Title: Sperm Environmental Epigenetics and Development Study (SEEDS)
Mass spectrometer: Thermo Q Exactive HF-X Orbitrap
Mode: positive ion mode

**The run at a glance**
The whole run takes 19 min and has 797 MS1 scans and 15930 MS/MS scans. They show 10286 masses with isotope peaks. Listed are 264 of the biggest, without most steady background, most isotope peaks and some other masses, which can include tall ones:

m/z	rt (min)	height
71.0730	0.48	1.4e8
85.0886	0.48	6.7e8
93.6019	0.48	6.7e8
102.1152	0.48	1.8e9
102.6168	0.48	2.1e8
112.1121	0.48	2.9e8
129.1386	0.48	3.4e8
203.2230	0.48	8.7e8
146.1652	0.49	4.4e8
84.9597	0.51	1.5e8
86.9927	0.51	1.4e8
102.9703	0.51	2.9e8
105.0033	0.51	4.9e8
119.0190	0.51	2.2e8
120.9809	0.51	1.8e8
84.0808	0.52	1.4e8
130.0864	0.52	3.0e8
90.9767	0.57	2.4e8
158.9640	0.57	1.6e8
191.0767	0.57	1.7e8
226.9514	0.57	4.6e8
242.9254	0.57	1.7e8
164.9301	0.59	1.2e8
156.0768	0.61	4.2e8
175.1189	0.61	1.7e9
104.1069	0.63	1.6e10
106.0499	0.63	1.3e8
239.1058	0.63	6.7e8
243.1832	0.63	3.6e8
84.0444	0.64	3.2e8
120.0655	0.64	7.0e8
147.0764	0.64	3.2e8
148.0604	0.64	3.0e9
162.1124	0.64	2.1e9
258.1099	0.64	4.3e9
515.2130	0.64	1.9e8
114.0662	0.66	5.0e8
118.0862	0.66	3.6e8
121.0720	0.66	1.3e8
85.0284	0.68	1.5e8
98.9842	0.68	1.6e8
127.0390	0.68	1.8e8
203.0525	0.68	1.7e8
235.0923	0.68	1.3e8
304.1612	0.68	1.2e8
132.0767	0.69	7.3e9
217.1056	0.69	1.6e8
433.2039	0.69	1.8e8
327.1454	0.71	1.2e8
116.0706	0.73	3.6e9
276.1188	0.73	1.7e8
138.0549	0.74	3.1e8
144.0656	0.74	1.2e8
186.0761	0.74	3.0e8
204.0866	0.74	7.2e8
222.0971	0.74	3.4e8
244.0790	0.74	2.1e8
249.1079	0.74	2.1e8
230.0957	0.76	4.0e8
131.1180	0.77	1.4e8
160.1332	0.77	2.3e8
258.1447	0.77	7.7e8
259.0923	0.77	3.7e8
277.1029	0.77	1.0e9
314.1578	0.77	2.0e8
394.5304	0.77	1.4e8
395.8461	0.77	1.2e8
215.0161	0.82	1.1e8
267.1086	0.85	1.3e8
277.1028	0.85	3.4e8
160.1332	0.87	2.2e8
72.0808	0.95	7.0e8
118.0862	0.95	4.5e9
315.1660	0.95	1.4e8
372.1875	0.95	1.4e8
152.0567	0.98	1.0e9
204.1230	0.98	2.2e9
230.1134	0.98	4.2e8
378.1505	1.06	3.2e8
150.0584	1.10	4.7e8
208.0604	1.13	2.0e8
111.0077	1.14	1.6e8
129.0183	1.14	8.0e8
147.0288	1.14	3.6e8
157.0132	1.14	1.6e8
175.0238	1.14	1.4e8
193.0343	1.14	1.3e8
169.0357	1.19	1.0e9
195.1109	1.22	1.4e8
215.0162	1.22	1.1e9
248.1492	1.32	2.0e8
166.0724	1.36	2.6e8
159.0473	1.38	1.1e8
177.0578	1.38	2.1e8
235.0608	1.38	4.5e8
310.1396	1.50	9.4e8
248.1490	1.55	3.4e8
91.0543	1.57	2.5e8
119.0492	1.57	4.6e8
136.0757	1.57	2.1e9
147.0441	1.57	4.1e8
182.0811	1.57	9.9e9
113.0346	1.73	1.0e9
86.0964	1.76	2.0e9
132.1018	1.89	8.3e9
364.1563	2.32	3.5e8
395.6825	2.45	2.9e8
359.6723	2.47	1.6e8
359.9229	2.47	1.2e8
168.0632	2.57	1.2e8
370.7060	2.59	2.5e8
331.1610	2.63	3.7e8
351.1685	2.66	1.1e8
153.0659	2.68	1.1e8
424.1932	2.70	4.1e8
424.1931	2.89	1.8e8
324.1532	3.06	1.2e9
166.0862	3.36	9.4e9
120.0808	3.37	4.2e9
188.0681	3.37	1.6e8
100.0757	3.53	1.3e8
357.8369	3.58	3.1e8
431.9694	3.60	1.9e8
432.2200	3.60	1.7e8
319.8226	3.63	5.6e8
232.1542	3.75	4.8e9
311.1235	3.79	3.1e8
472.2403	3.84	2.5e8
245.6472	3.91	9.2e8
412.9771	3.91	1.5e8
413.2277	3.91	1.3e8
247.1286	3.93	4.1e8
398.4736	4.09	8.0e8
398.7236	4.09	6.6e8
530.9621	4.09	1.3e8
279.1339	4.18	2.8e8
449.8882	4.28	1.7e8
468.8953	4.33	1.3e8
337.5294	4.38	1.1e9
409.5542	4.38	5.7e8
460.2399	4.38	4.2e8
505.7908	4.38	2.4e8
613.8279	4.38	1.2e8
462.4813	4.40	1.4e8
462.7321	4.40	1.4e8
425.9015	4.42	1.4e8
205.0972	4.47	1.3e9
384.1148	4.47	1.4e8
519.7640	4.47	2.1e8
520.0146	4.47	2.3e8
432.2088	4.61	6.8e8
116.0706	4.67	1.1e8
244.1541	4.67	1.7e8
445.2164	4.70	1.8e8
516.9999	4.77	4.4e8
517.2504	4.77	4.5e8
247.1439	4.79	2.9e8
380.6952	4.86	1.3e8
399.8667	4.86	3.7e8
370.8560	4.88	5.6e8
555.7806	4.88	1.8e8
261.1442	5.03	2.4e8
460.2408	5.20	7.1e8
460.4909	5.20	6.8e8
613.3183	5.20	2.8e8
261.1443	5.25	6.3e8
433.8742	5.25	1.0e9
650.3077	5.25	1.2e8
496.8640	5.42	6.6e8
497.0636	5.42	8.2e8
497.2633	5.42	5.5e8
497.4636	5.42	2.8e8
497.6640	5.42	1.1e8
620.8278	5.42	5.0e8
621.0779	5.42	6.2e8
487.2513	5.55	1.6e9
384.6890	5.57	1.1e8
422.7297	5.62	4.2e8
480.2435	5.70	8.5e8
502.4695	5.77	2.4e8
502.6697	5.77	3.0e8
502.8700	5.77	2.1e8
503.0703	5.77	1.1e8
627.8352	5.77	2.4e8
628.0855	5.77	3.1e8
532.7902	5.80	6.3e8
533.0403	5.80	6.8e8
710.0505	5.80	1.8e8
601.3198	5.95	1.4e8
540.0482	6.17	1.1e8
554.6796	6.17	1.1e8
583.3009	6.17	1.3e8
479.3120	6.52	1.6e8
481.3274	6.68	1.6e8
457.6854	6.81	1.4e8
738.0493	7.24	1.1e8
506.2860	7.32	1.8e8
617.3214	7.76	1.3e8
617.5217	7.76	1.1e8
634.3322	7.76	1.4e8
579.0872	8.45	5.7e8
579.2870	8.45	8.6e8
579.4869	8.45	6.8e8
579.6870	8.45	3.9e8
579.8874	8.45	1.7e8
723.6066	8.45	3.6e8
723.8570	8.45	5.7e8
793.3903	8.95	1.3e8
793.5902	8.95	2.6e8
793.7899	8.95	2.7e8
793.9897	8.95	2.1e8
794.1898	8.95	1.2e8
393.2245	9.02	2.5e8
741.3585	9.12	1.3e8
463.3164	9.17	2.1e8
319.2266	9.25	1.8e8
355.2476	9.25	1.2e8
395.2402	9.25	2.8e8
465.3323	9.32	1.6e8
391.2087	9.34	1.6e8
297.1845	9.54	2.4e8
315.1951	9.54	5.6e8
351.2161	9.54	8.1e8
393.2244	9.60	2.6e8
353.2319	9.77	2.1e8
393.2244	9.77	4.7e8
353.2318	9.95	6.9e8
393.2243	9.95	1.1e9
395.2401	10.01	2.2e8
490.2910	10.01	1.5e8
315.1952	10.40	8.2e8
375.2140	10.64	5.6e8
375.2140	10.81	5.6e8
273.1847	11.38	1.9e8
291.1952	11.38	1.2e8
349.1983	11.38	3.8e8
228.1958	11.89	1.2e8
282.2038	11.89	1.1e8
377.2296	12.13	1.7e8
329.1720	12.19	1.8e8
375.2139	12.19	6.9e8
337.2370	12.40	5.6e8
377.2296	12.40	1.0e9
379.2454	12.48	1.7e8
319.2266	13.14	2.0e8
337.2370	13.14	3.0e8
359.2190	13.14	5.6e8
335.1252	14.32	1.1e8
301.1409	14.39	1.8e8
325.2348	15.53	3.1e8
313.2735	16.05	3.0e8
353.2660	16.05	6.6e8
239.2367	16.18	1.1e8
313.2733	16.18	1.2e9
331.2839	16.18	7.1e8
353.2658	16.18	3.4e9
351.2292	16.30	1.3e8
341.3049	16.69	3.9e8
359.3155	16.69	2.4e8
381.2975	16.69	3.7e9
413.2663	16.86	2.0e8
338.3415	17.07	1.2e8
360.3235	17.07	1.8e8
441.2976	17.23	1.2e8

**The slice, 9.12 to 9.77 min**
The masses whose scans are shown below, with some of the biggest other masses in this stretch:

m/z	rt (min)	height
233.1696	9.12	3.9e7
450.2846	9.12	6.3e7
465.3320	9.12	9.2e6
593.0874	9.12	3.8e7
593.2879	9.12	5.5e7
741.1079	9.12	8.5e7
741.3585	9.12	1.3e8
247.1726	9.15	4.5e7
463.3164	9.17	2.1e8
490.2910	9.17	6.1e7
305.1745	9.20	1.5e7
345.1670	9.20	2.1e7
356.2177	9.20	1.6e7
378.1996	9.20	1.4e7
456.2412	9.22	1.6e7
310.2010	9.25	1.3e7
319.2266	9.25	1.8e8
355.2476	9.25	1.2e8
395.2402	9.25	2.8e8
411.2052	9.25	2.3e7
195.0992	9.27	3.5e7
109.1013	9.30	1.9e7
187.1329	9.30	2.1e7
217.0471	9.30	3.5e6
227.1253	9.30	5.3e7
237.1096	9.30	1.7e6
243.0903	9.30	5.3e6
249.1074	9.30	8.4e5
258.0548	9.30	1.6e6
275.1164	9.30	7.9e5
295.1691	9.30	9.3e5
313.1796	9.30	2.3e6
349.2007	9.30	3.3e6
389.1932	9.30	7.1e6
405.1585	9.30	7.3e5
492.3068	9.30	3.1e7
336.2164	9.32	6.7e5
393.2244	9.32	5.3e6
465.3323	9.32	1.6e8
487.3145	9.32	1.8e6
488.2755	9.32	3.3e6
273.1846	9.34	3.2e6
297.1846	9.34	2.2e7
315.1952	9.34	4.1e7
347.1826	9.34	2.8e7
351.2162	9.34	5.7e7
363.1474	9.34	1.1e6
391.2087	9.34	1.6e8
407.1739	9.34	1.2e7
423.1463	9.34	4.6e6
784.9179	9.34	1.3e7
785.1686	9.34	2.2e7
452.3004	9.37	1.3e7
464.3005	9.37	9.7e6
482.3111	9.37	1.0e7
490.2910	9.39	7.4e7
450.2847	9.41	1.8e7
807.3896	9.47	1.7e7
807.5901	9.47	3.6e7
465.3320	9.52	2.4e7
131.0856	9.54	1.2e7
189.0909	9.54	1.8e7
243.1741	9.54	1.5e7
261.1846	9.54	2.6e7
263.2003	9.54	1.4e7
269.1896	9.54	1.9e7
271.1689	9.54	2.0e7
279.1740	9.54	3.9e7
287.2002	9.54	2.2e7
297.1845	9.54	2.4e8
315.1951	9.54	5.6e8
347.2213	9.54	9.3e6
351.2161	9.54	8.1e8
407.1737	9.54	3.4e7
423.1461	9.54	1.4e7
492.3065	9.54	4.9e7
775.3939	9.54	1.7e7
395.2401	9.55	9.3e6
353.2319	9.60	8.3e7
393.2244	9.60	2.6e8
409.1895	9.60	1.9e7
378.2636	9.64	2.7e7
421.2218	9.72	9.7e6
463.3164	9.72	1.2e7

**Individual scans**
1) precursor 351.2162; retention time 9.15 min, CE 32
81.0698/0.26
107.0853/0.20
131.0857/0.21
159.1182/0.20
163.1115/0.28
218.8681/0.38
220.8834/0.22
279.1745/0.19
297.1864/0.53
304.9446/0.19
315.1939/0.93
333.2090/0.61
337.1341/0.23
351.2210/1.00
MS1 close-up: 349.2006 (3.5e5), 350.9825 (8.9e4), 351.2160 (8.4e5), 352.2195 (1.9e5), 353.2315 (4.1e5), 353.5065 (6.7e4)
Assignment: Fragments with one fitting formula: 163.1115 C11H15O+, 131.0857 C10H11+, 107.0853 C8H11+, 81.0698 C6H9+. No formula scored well. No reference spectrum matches.

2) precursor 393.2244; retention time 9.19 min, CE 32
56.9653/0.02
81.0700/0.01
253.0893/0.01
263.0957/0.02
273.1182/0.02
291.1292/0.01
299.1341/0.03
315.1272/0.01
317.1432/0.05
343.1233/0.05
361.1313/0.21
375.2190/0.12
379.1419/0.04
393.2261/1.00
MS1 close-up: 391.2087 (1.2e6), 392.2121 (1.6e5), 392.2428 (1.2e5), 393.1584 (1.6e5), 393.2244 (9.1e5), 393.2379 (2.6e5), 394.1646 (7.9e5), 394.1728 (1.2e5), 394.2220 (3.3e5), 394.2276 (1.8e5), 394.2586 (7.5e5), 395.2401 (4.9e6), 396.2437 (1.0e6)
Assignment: Ion formula C20H34NaO6+; adduct and structure open. This scan alone may not settle the call.

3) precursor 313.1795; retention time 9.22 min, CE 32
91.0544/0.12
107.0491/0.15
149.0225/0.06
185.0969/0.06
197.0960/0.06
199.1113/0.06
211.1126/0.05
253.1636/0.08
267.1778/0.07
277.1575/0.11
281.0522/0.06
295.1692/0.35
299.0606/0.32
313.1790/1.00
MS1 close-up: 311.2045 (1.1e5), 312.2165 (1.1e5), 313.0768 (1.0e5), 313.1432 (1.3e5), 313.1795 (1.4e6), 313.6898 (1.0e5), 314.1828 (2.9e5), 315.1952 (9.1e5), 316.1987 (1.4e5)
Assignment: Mass differences fit H2O to 295.1692, 2 H2O to 277.1575. Fragments with one fitting formula: 107.0491 C7H7O+, 91.0544 C7H7+. Often a marker: 91.0544 (benzyl or tropylium); isomers are possible. No formula scored well. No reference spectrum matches.

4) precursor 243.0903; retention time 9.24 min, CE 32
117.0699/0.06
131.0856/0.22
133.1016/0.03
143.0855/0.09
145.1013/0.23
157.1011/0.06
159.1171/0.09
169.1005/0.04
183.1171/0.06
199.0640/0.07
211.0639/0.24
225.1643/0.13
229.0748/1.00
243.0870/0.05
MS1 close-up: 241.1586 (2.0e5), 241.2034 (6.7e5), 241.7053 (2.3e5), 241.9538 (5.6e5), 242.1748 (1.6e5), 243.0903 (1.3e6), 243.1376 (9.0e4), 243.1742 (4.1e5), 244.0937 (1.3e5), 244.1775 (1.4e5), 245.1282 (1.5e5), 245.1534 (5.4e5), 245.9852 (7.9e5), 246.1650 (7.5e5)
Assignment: Likely metal adduct ion. This scan alone may not settle the call. Confidence 0.87.

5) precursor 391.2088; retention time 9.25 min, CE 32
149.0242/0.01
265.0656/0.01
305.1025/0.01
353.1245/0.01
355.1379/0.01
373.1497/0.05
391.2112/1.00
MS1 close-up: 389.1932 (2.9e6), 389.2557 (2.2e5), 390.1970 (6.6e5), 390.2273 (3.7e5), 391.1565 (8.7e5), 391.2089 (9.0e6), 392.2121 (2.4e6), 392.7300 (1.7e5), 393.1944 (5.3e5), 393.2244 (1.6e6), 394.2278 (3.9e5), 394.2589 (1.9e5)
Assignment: Ion formula C20H32NaO6+; adduct and structure open. This scan alone may not settle the call.

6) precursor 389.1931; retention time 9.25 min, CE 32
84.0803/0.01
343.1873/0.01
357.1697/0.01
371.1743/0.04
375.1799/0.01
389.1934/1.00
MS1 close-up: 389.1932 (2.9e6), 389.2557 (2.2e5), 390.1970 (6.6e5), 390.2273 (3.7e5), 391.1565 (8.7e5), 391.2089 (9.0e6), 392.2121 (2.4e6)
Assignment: Mass differences fit CH2O2 to 343.1873. Fragments with one fitting formula: 84.0803 C5H10N+. No formula scored well. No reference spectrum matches.

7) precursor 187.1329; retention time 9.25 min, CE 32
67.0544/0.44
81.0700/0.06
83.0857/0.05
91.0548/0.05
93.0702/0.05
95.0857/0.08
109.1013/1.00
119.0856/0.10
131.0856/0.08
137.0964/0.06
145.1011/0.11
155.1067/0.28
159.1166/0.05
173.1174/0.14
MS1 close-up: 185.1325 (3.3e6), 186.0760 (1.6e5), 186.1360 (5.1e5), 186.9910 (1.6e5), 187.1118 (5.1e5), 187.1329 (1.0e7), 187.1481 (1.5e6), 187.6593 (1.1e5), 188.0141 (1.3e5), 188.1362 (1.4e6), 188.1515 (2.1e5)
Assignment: C10H19O3+; most likely C10H18O3 as [M+H]+. No structure assigned. Confidence 0.98.
Annotated peaks: 173.1174 = C9H17O3+ (CH2 lost); 155.1067 = C9H15O2+ (CH4O lost); 137.0964 = C9H13O+; 119.0856 = C9H11+; 109.1013 = C8H13+ (C2H6O3 lost); 95.0857 = C7H11+ (C3H8O3 lost); 93.0702 = C7H9+; 91.0548 = C7H7+; 83.0857 = C6H11+; 81.0700 = C6H9+; 67.0544 = C5H7+
Candidates for C10H18O3 [M+H]+, with the chance of each: Methyl 9-oxononanoate, COC(=O)CCCCCCCC=O (31%); something else (69%)

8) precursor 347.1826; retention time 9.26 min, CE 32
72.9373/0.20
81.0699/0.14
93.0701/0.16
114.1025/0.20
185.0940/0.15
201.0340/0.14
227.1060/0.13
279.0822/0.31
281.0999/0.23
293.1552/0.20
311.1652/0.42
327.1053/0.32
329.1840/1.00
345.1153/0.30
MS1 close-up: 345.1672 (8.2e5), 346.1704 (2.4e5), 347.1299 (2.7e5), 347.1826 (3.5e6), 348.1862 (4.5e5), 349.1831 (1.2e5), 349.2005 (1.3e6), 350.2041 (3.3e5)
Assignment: Fragments with one fitting formula: 114.1025 C5H12N3+, 93.0701 C7H9+, 81.0699 C6H9+. No formula scored well. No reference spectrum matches.

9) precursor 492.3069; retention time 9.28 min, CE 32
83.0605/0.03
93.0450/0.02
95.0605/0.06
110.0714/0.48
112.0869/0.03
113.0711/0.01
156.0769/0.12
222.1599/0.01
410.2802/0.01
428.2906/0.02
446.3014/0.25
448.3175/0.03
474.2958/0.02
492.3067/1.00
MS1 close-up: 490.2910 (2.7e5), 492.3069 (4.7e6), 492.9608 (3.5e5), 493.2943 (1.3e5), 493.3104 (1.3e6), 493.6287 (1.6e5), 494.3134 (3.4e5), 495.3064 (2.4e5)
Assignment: C26H42N3O6+; most likely C26H41N3O6 as [M+H]+. No structure assigned. Confidence 0.81.
Annotated peaks: 492.3067 = precursor; 448.3175 = C25H42N3O4+ (CO2 lost); 446.3014 = C25H40N3O4+ (CH2O2 lost); 428.2906 = C25H38N3O3+ (CH2O2 + H2O lost); 156.0769 = C6H10N3O2+; 112.0869 = C5H10N3+; 110.0714 = C5H8N3+; 95.0605 = C5H7N2+; 83.0605 = C4H7N2+
Candidates for C26H41N3O6 [M+H]+, with the chance of each: CCCCCC(O)C=CC1C(O)CC(=O)C1CCCCCCC(=O)NC(Cc1cnc[nH]1)C(=O)O (in silico) (13%); CCCCCC(O)C=CC1C2CC(OO2)C1CCCCCCC(=O)NC(Cc1cnc[nH]1)C(=O)O (in silico) (3%); something else (84%)

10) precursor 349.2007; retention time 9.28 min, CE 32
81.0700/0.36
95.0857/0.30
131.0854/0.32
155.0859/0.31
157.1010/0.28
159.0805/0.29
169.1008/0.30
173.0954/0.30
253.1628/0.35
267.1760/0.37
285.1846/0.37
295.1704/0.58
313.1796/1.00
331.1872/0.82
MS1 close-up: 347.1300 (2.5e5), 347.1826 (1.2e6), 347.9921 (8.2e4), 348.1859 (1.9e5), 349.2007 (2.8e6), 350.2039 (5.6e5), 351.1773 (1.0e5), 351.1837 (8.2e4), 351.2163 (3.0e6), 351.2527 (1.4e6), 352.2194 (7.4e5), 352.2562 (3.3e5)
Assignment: Ion formula C20H29O5+; adduct and structure open. Confidence 1.00.
Annotated peaks: 313.1796 = C20H25O3+ (2 H2O lost); 295.1704 = C20H23O2+ (3 H2O lost); 285.1846 = C19H25O2+ (CH2O2 + H2O lost); 173.0954 = C12H13O+; 169.1008 = C13H13+; 159.0805 = C11H11O+; 157.1010 = C12H13+; 155.0859 = C12H11+; 131.0854 = C10H11+; 95.0857 = C7H11+; 81.0700 = C6H9+

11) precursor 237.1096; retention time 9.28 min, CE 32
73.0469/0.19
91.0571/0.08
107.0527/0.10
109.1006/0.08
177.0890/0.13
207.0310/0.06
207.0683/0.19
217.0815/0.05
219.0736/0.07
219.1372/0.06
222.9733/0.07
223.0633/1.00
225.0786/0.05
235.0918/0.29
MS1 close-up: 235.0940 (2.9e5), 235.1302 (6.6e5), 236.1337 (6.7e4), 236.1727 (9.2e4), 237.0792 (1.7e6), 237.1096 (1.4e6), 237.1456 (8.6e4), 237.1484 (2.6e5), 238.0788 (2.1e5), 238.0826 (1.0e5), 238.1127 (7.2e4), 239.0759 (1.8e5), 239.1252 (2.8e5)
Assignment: Likely siloxane background ion. Confidence 0.95. The spectrum may be mixed.

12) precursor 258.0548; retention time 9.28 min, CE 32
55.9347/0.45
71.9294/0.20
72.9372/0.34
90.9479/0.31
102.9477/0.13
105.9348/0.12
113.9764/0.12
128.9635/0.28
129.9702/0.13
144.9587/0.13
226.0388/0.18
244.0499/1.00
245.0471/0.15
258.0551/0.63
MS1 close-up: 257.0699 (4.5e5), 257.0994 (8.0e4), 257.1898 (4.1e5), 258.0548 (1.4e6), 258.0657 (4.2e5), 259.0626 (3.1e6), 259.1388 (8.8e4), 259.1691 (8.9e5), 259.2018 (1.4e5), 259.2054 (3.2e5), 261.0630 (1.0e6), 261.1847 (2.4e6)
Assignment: Likely inorganic or metal-containing ion. Confidence 0.80.

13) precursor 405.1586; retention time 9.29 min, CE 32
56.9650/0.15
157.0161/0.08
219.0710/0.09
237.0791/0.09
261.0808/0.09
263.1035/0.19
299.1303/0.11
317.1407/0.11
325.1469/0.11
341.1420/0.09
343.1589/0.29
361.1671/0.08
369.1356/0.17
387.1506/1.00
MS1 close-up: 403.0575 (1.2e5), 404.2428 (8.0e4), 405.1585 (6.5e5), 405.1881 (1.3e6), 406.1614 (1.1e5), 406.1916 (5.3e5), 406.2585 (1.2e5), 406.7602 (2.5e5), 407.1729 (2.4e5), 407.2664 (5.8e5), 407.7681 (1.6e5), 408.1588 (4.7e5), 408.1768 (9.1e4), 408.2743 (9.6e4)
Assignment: Likely metal adduct ion. Confidence 0.64. The spectrum may be mixed.

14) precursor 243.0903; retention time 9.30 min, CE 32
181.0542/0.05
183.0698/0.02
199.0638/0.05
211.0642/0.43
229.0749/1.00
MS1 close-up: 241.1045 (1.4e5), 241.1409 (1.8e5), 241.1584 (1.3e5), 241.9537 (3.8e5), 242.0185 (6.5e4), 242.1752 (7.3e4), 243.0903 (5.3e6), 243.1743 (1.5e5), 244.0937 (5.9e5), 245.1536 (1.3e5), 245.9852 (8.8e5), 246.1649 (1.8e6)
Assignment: Likely metal adduct ion. Confidence 0.89.

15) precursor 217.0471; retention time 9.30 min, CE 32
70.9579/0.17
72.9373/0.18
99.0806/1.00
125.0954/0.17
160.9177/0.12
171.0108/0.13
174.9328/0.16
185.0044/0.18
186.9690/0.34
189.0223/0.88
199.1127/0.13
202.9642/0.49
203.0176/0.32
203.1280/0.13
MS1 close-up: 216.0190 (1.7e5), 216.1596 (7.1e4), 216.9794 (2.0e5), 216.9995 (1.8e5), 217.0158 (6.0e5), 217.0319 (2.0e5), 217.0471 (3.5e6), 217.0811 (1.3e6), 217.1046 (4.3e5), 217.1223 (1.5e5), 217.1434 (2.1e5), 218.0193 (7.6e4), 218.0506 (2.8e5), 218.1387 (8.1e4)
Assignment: Tentative composition C10H10NaO4+. Another ion of the same compound would help confirm this. Much of the strong signal is not assigned to this ion.

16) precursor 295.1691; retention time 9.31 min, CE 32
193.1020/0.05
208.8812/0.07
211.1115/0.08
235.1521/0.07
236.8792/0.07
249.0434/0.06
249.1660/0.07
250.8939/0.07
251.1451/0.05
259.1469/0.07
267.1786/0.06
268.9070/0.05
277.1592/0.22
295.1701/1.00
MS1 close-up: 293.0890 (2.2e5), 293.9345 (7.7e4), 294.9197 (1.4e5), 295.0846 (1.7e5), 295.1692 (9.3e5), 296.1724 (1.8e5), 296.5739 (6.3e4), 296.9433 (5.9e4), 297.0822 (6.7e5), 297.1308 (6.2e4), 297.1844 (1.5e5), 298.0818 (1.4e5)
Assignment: Ion formula C20H23O2+; adduct and structure open. Possibly formed in the source.

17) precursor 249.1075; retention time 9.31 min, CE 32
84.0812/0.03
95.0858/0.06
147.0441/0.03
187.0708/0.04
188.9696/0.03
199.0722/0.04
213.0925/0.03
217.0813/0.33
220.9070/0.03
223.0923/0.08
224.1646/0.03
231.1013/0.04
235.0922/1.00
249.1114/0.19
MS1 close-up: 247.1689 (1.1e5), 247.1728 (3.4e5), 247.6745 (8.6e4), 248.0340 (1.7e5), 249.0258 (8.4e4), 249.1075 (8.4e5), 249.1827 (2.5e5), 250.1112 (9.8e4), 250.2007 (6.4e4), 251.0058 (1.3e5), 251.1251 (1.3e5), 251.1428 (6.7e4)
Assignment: Mass differences fit CH4O to 217.0813. Fragments with one fitting formula: 95.0858 C7H11+. No formula scored well. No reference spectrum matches.

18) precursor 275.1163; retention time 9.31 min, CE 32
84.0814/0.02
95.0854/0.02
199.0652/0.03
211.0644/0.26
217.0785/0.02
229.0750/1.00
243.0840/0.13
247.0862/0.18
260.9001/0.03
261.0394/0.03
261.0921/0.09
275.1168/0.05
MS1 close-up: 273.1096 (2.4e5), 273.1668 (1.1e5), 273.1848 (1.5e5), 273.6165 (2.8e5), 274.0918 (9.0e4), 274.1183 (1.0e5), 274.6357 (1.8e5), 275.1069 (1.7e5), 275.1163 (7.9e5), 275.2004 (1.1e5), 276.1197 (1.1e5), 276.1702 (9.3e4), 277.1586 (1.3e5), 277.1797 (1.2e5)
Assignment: Likely metal adduct ion. Confidence 0.67.

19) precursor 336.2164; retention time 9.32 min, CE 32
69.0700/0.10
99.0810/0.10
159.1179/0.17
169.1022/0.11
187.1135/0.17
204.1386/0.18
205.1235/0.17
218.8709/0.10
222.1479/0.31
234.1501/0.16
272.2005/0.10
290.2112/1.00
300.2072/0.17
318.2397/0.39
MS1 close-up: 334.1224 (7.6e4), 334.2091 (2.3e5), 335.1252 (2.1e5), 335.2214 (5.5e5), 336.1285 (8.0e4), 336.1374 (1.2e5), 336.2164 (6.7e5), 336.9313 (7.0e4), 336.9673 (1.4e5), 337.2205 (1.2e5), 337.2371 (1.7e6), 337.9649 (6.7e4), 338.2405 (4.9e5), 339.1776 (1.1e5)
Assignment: Tentative composition C19H30NO4+.

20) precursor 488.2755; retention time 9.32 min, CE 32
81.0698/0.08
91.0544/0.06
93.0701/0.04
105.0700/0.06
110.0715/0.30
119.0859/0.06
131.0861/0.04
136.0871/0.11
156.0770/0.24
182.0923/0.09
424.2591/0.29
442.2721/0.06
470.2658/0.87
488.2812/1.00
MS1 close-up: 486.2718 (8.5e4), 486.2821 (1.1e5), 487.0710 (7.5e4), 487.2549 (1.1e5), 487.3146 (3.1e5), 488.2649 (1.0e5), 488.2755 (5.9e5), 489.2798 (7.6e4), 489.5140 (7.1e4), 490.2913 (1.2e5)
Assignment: Mass differences fit H2O to 470.2658, CH2O2 + H2O to 424.2591. Ranked ion formulas (unconfirmed): C26H38N3O6+, score 0.89. Top candidate: [M+H]+ of C26H37N3O6. If C26H38N3O6+: fragment formulas: 470.2658 C26H36N3O5+, 424.2591 C25H34N3O3+, 182.0923 C8H12N3O2+, 156.0770 C6H10N3O2+, 136.0871 C7H10N3+, 131.0861 C10H11+, 119.0859 C9H11+, 110.0715 C5H8N3+, 105.0700 C8H9+, 93.0701 C7H9+, 91.0544 C7H7+, 81.0698 C6H9+. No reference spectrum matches.

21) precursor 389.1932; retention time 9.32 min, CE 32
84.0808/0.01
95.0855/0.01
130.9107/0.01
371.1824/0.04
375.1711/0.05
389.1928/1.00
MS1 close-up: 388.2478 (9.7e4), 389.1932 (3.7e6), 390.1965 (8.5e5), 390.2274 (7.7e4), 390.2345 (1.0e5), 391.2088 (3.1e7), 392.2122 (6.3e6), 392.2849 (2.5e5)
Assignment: Mass differences fit H2O to 371.1824. Fragments with one fitting formula: 95.0855 C7H11+, 84.0808 C5H10N+. Often a marker: 84.0808 (lysine or pipecolate immonium); isomers are possible. No formula scored well. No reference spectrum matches.

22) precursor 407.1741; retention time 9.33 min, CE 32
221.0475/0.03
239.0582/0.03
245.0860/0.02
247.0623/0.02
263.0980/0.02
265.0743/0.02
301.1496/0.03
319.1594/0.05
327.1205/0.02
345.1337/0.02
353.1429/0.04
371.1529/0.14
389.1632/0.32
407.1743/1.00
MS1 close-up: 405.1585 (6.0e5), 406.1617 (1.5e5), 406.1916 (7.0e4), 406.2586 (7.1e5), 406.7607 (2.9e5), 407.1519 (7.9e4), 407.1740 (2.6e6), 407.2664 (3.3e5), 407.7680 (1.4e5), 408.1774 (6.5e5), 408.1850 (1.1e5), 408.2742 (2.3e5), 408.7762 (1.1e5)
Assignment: Mass differences fit H2O to 389.1632, 2 H2O to 371.1529, 3 H2O to 353.1429. No formula scored well. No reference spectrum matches.

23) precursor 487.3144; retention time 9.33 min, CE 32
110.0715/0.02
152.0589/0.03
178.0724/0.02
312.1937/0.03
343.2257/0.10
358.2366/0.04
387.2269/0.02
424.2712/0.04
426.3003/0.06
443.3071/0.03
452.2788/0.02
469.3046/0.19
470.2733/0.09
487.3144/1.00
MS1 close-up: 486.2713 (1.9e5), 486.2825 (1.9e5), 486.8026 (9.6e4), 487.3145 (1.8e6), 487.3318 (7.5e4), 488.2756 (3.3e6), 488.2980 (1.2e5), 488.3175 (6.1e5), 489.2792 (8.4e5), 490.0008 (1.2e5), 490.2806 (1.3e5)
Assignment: Tentative composition C26H44N2NaO5+. Confidence 0.61.
Annotated peaks: 487.3144 = precursor; 469.3046 = C26H42N2NaO4+ (H2O lost); 387.2269 = C20H32N2NaO4+; 312.1937 = C18H27NNaO2+

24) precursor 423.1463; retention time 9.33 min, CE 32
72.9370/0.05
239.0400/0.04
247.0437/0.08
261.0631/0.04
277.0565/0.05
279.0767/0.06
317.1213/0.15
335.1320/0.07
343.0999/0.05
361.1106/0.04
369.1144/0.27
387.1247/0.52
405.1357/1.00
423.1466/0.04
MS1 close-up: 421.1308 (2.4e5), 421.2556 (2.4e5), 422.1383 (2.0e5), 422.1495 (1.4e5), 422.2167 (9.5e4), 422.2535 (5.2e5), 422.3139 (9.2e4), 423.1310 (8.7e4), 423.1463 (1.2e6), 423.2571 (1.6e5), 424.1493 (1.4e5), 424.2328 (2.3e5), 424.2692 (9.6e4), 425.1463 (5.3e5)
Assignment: Mass differences fit H2O to 405.1357, 2 H2O to 387.1247, 3 H2O to 369.1144. No formula scored well. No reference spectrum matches.

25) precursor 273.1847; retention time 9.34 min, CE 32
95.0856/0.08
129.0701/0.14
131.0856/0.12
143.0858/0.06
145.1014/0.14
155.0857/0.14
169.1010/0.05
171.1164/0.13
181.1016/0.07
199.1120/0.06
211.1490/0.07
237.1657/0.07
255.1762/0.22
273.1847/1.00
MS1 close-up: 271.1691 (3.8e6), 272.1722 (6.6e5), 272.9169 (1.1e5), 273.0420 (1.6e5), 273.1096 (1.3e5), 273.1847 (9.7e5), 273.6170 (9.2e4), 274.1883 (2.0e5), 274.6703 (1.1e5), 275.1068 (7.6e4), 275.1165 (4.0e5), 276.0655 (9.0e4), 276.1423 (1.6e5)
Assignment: Ion formula C18H25O2+; adduct and structure open. Confidence 1.00.
Annotated peaks: 273.1847 = precursor; 211.1490 = C16H19+ (C2H6O2 lost); 199.1120 = C14H15O+ (C4H10O lost); 171.1164 = C13H15+; 169.1010 = C13H13+; 155.0857 = C12H11+; 145.1014 = C11H13+; 143.0858 = C11H11+; 131.0856 = C10H11+; 129.0701 = C10H9+; 95.0856 = C7H11+

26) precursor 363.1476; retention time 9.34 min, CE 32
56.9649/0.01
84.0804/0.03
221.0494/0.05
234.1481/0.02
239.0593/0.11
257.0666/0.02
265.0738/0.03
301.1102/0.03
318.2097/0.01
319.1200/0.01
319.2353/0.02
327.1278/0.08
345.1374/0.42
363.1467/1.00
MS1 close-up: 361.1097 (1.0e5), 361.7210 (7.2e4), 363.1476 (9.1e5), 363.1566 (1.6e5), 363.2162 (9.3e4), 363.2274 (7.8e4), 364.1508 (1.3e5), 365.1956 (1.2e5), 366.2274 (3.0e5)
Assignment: Mass differences fit H2O to 345.1374, 2 H2O to 327.1278. Fragments with one fitting formula: 84.0804 C5H10N+. No formula scored well. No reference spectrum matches.

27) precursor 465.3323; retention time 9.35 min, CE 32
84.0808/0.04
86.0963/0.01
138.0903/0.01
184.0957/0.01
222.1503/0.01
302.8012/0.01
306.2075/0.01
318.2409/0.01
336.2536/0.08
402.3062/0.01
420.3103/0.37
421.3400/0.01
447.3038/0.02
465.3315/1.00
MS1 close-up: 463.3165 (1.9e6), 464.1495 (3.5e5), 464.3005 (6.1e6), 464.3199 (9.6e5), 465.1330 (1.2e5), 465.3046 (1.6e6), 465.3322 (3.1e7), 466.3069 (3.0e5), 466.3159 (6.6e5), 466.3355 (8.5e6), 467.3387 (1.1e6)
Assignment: Tentative composition C26H45N2O5+. Confidence 0.83.
Annotated peaks: 465.3315 = precursor; 420.3103 = C25H42NO4+ (CH3NO lost); 336.2536 = C20H34NO3+; 84.0808 = C5H10N+

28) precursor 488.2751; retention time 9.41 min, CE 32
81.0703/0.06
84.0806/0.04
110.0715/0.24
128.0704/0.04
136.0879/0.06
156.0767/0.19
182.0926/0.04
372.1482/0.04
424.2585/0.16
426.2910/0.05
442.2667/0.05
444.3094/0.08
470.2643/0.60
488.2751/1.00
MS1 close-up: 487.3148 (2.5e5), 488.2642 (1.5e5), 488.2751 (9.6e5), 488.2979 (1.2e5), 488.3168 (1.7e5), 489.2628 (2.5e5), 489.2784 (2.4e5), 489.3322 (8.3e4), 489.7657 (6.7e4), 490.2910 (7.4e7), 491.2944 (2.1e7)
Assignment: Ion formula C26H38N3O6+; adduct and structure open. Confidence 0.98.
Annotated peaks: 488.2751 = precursor; 470.2643 = C26H36N3O5+ (H2O lost); 424.2585 = C25H34N3O3+ (CH2O2 + H2O lost); 182.0926 = C8H12N3O2+; 156.0767 = C6H10N3O2+; 136.0879 = C7H10N3+; 128.0704 = C6H10NO2+; 110.0715 = C5H8N3+; 84.0806 = C5H10N+; 81.0703 = C6H9+

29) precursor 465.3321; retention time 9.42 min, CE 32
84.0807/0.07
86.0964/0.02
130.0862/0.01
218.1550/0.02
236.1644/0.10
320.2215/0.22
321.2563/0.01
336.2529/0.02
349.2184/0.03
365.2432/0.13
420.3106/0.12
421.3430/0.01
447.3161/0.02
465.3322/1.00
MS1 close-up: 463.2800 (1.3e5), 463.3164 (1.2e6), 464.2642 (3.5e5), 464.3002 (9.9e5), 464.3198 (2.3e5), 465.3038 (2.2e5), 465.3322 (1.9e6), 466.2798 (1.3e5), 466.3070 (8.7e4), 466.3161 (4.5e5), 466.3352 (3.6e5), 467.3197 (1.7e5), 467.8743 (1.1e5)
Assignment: Tentative composition C26H45N2O5+. Confidence 0.63.
Annotated peaks: 465.3322 = precursor; 421.3430 = C25H45N2O3+ (CO2 lost); 420.3106 = C25H42NO4+ (CH3NO lost); 365.2432 = C20H33N2O4+; 336.2529 = C20H34NO3+; 320.2215 = C19H30NO3+; 236.1644 = C14H22NO2+; 218.1550 = C14H20NO+; 130.0862 = C6H12NO2+; 86.0964 = C5H12N+; 84.0807 = C5H10N+

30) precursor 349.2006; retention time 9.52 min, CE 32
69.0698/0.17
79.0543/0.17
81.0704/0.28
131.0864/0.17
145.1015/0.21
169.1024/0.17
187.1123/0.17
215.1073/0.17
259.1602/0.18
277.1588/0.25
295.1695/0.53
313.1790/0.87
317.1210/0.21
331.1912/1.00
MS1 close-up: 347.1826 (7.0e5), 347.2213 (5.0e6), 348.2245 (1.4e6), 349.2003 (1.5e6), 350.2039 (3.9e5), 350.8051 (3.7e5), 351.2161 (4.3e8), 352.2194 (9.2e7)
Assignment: C20H29O5+; most likely C20H28O5 as [M+H]+. No structure assigned. Confidence 0.84.
Annotated peaks: 331.1912 = C20H27O4+ (H2O lost); 313.1790 = C20H25O3+ (2 H2O lost); 295.1695 = C20H23O2+ (3 H2O lost); 277.1588 = C20H21O+; 215.1073 = C14H15O2+; 187.1123 = C13H15O+; 145.1015 = C11H13+; 131.0864 = C10H11+; 81.0704 = C6H9+; 79.0543 = C6H7+; 69.0698 = C5H9+

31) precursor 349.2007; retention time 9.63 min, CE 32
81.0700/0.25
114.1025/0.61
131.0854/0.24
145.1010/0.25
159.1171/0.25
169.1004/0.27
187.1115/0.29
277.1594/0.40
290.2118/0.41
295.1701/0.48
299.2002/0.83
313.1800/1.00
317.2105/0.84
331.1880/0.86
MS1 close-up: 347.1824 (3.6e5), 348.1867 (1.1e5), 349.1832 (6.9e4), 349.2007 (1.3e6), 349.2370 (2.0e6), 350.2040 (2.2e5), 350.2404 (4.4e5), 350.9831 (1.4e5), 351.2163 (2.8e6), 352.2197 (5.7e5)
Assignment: Ion formula C20H29O5+; adduct and structure open. Confidence 1.00.
Annotated peaks: 313.1800 = C20H25O3+ (2 H2O lost); 295.1701 = C20H23O2+ (3 H2O lost); 277.1594 = C20H21O+; 187.1115 = C13H15O+; 169.1004 = C13H13+; 159.1171 = C12H15+; 145.1010 = C11H13+; 131.0854 = C10H11+; 81.0700 = C6H9+

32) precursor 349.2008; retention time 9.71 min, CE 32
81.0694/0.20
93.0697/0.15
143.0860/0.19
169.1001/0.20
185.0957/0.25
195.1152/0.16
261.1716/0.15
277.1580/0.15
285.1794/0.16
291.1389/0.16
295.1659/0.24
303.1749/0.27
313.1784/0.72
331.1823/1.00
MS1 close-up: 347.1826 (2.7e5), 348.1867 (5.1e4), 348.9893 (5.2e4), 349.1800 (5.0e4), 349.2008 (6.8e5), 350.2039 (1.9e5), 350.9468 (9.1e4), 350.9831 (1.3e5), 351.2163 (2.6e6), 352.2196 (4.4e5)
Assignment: Ion formula C20H29O5+; adduct and structure open.

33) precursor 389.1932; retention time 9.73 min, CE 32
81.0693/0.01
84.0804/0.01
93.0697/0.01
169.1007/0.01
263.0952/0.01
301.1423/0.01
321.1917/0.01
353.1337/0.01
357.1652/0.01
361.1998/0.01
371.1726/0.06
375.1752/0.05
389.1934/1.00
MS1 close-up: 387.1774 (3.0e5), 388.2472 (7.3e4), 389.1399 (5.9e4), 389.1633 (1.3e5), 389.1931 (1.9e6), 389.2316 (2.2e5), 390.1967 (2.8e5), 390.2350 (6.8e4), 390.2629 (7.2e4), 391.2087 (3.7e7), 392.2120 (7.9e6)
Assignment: Tentative composition C20H30NaO6+. This scan alone may not settle the call.

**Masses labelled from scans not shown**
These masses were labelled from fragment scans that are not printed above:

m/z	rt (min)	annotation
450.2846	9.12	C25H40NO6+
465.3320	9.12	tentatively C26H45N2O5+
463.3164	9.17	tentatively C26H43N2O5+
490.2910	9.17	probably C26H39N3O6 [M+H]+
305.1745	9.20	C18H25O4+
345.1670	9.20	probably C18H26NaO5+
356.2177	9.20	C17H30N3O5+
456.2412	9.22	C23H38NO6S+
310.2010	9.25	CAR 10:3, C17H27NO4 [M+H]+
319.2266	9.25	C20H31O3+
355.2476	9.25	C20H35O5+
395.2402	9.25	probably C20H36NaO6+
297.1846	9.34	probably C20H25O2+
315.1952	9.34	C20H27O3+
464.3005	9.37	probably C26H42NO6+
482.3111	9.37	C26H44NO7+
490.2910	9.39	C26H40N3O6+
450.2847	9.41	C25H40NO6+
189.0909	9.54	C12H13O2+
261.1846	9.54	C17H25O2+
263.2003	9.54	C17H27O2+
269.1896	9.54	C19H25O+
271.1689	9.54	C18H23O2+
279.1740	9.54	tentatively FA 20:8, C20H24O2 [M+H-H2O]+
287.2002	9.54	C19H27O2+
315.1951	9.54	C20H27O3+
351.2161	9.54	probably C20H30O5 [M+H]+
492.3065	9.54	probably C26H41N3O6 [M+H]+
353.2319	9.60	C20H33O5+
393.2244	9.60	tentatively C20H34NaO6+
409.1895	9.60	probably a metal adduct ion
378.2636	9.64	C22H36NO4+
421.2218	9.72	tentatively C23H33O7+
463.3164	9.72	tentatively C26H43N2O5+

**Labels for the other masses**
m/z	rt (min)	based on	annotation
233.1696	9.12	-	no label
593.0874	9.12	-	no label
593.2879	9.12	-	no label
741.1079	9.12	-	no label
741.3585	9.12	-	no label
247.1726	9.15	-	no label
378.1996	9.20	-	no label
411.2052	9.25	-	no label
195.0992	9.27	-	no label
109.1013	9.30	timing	probably an in-source fragment of the molecule that gives 187.1329 (C10H18O3)
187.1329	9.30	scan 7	probably C10H18O3 [M+H]+
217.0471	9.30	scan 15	tentatively C10H10NaO4+ (the spectrum may be mixed)
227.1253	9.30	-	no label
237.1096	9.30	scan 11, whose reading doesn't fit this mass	no label
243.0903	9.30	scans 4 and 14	probably a metal adduct ion
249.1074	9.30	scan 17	no label
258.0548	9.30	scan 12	probably an inorganic or metal-containing ion
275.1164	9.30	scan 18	probably a metal adduct ion
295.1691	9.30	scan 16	probably C20H23O2+
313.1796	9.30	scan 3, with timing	probably [M+H-2H2O]+ of the molecule that gives 349.2007 (C20H28O5)
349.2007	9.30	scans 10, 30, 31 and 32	probably C20H28O5 [M+H]+
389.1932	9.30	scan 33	tentatively C20H30NaO6+
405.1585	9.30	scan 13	probably a metal adduct ion
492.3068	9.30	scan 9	probably C26H41N3O6 [M+H]+
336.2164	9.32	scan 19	tentatively C19H30NO4+
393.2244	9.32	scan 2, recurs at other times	probably C20H34NaO6+ (perhaps background, or a peak's tail)
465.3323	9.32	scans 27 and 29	tentatively C26H45N2O5+
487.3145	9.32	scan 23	tentatively C26H44N2NaO5+
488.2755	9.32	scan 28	C26H38N3O6+
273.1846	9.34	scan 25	C18H25O2+
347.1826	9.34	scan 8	no label
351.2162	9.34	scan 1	no label
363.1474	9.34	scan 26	no label
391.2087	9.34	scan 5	probably C20H32NaO6+
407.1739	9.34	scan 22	no label
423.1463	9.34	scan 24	no label
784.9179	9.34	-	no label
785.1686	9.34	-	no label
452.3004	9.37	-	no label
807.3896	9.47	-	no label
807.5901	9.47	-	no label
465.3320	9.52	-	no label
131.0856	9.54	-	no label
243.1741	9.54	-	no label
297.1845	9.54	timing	probably [M+H]+ of the molecule that gives 279.1740 (tentatively FA 20:8)
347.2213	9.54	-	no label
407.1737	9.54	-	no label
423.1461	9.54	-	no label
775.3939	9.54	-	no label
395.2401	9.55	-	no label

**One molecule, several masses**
- At 9.30 min, 2 masses probably come from one molecule, C10H18O3: 187.1329 [M+H]+ and 109.1013 fragment.
- At 9.30 min, 2 masses probably come from one molecule, C20H28O5: 349.2007 [M+H]+ and 313.1796 [M+H-2H2O]+.
- At 9.54 min, 2 masses probably come from one molecule, tentatively FA 20:8 (C20H24O2): 279.1740 [M+H-H2O]+ and 297.1845 [M+H]+.